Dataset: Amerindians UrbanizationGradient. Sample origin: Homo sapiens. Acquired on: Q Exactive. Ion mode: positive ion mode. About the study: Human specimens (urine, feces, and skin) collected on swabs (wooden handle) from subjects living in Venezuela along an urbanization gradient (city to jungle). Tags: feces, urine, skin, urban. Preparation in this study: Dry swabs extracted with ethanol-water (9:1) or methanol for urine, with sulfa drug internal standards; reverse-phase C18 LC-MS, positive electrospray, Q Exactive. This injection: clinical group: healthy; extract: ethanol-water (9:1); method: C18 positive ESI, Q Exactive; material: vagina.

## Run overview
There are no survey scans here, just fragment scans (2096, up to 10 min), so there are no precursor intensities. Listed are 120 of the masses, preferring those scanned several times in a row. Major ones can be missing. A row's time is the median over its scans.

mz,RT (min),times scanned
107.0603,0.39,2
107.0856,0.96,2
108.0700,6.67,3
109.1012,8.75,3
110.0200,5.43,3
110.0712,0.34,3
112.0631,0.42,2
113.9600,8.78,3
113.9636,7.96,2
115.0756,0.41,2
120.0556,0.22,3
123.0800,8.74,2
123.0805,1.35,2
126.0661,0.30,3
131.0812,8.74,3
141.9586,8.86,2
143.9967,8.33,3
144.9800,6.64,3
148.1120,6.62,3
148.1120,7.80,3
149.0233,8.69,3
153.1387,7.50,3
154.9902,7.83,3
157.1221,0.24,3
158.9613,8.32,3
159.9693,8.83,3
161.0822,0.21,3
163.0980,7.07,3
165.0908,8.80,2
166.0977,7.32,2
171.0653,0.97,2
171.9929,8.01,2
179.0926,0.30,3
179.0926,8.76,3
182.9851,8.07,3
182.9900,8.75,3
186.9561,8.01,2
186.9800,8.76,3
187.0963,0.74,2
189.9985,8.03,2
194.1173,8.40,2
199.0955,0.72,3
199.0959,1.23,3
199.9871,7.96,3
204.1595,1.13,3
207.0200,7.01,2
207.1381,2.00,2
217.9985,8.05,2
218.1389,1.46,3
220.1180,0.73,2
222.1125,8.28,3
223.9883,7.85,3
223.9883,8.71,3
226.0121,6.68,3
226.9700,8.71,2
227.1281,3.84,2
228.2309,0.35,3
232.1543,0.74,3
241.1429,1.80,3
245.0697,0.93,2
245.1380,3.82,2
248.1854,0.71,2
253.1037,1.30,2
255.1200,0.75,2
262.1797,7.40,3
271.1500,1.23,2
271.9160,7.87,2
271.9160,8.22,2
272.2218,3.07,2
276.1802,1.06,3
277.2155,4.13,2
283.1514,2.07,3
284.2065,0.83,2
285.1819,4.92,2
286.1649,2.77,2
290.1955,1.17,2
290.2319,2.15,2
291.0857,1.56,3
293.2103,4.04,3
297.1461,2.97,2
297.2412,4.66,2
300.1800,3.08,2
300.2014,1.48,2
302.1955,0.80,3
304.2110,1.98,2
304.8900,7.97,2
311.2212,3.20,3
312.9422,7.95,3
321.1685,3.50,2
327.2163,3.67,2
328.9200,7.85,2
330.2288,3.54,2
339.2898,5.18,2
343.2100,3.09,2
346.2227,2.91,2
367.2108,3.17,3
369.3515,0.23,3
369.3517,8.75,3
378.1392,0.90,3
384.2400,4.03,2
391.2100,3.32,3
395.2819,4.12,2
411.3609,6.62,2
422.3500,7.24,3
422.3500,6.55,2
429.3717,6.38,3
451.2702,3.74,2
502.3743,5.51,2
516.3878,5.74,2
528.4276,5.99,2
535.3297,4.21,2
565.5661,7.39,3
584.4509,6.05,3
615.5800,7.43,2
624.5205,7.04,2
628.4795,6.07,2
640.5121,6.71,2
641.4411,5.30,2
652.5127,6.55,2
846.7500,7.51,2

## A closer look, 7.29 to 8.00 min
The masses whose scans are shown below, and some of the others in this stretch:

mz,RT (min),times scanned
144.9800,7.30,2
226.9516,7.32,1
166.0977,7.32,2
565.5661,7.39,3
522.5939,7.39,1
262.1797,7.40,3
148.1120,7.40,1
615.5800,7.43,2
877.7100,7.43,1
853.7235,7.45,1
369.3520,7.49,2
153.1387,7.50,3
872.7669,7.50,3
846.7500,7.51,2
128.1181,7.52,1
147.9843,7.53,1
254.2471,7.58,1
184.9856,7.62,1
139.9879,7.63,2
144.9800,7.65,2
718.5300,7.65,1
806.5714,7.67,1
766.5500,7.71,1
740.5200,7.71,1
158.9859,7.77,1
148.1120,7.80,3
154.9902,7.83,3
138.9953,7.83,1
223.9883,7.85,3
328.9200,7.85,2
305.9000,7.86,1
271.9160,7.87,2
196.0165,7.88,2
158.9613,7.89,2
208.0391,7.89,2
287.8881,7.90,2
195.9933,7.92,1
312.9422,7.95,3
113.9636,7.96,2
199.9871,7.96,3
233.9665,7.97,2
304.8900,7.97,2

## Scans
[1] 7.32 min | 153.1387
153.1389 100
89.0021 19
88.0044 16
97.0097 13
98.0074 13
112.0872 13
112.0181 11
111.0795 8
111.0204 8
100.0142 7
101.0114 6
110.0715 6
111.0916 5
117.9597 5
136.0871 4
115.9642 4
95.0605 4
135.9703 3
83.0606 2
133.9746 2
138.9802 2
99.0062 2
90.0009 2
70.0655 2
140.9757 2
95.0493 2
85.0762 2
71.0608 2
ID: Composition C9H17N2+; not identified further. Another ion of the same compound would help confirm this.

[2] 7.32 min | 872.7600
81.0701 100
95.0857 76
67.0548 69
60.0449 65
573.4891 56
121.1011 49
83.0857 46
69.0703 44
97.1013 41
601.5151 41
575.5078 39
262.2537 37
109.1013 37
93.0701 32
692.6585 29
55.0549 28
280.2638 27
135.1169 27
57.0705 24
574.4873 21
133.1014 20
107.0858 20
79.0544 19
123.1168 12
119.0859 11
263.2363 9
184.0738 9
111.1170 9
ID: Ion formula probably C55H100NO6+. What was isolated is the M+2 isotope of that ion.

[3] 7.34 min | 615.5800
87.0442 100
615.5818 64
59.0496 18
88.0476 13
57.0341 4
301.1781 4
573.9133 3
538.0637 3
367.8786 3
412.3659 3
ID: Likely inorganic or metal-containing ion. This scan alone may not settle the call.

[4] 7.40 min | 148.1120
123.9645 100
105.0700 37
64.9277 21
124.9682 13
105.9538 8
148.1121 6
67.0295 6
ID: Ion formula probably C10H14N+. This spectrum alone may not be enough to confirm it. Much of the strong signal is not assigned to this ion.

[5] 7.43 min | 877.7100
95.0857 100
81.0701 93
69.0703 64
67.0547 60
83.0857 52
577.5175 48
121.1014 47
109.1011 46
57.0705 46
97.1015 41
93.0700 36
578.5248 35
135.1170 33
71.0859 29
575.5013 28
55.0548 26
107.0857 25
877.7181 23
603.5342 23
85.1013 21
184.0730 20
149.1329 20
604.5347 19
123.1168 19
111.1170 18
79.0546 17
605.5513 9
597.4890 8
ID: Low-mass fragments fit 149.1329 C11H17+, 135.1170 C10H15+, 123.1168 C9H15+, 111.1170 C8H15+, 109.1011 C8H13+, 107.0857 C8H11+, 97.1015 C7H13+, 95.0857 C7H11+, 93.0700 C7H9+, 85.1013 C6H13+, 83.0857 C6H11+, 81.0701 C6H9+, 79.0546 C6H7+, 71.0859 C5H11+, 69.0703 C5H9+, 67.0547 C5H7+, 57.0705 C4H9+, 55.0548 C4H7+.

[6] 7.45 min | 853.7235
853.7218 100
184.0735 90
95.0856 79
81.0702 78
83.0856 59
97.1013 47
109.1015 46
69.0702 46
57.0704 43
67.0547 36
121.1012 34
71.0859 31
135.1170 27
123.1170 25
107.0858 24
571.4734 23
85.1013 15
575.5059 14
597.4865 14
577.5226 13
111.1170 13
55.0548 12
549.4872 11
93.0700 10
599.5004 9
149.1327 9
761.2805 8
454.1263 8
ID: Low-mass fragments fit 149.1327 C11H17+, 135.1170 C10H15+, 123.1170 C9H15+, 111.1170 C8H15+, 109.1015 C8H13+, 107.0858 C8H11+, 97.1013 C7H13+, 95.0856 C7H11+, 93.0700 C7H9+, 85.1013 C6H13+, 83.0856 C6H11+, 81.0702 C6H9+, 71.0859 C5H11+, 69.0702 C5H9+, 67.0547 C5H7+, 57.0704 C4H9+, 55.0548 C4H7+.

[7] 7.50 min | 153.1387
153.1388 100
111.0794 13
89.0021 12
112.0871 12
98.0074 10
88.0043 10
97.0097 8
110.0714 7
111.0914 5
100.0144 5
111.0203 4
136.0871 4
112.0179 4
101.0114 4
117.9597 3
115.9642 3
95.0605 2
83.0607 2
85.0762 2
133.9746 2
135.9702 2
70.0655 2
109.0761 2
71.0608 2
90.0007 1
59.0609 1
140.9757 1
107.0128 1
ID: Composition C9H17N2+; not identified further. This scan alone may not settle the call.

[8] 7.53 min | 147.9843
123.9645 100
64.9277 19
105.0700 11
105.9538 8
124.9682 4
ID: Likely inorganic or metal-containing ion.

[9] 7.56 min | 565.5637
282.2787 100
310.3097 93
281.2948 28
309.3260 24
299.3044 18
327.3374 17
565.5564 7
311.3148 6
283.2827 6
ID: Likely N-[2-(hexadecanoylamino)ethyl]octadecanamide, CCCCCCCCCCCCCCCCCC(=O)NCCNC(=O)CCCCCCCCCCCCCCC or a close isomer (C36H72N2O2, [M+H]+). Class: Fatty Acyls.
Annotated peaks: 327.3374 = C20H43N2O+; 310.3097 = C20H40NO+; 309.3260 = C20H41N2+; 299.3044 = C18H39N2O+; 282.2787 = C18H36NO+; 281.2948 = C18H37N2+

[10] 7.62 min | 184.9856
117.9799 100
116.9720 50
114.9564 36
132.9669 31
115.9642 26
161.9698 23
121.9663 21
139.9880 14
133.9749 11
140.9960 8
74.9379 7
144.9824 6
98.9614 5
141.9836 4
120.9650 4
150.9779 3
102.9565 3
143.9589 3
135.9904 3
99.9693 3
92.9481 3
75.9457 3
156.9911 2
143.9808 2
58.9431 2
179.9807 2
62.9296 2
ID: Likely inorganic or metal-containing ion.

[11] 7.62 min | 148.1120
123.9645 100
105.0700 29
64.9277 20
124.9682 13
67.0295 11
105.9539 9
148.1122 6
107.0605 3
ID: Composition C10H14N+; not identified further. This scan alone may not settle the call. Much of the strong signal is not assigned to this ion.

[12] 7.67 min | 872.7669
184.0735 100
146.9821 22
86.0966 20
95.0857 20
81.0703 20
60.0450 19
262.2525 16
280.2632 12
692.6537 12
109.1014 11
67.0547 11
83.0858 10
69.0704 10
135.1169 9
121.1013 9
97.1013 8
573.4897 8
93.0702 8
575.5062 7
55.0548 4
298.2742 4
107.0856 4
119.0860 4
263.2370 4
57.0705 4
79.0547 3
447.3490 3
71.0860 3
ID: Low-mass fragments fit 135.1169 C10H15+, 109.1014 C8H13+, 97.1013 C7H13+, 95.0857 C7H11+, 93.0702 C7H9+, 86.0966 C5H12N+, 83.0858 C6H11+, 81.0703 C6H9+, 69.0704 C5H9+, 67.0547 C5H7+, 60.0450 C2H6NO+.

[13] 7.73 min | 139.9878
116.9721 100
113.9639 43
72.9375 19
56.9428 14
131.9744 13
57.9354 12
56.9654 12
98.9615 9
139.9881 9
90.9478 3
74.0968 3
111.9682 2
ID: Likely inorganic or metal-containing ion.

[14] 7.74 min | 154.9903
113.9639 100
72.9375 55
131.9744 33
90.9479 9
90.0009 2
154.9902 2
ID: Likely inorganic or metal-containing ion.

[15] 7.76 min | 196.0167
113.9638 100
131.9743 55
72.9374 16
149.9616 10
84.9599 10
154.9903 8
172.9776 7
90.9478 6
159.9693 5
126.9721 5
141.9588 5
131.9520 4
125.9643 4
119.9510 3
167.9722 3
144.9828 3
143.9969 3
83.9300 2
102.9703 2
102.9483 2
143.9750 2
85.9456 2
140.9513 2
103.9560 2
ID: Likely inorganic or metal-containing ion.

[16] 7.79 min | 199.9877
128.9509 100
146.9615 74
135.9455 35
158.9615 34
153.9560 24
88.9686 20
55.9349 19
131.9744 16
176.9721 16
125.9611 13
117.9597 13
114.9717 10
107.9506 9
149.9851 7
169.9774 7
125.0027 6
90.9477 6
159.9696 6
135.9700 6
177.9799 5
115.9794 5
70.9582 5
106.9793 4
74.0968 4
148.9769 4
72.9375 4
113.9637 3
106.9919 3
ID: Likely inorganic or metal-containing ion.

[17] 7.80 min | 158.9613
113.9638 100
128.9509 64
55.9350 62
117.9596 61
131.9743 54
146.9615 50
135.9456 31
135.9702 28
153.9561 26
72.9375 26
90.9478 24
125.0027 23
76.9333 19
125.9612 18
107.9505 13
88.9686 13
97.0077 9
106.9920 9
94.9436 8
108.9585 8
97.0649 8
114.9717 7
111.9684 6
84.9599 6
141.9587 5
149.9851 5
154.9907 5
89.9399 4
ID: Likely salt cluster ion.

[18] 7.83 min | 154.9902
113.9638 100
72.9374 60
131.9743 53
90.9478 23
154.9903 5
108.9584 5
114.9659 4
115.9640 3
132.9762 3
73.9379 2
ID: Likely inorganic or metal-containing ion.

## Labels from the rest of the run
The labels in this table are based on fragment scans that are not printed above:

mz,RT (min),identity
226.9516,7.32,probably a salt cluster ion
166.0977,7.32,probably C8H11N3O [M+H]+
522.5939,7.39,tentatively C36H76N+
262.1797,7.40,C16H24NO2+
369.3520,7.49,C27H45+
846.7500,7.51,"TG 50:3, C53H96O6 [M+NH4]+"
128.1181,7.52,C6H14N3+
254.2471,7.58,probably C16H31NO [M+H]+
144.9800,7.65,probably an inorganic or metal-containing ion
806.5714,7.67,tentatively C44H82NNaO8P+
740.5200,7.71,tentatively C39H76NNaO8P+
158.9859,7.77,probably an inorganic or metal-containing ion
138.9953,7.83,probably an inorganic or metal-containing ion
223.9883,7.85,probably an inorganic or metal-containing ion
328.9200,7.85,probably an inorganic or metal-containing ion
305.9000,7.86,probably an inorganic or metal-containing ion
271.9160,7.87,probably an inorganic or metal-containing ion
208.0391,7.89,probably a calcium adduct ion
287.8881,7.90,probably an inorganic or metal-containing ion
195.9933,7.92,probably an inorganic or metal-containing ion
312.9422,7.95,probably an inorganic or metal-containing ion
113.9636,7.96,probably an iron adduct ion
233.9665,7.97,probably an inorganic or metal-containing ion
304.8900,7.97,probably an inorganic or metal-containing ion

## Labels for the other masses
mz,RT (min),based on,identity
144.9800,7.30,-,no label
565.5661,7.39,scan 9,"likely N-[2-(hexadecanoylamino)ethyl]octadecanamide or an isomer, C36H72N2O2 [M+H]+, usually a lab contaminant"
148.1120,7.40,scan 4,tentatively C10H14N+ (the spectrum may be mixed)
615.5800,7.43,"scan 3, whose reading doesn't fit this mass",no label
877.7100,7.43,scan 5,no label
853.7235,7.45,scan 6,no label
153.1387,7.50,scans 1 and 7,probably C9H17N2+
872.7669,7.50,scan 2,perhaps an isotope peak of C55H100NO6+
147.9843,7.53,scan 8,probably an inorganic or metal-containing ion
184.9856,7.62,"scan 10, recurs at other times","probably an inorganic or metal-containing ion (perhaps background, or a peak's tail)"
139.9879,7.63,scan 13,probably an inorganic or metal-containing ion
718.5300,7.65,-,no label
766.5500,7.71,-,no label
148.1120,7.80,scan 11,probably C10H14N+ (the spectrum may be mixed)
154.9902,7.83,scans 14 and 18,probably an inorganic or metal-containing ion
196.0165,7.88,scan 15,probably an inorganic or metal-containing ion
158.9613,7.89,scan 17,probably a salt cluster ion
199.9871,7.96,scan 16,probably an inorganic or metal-containing ion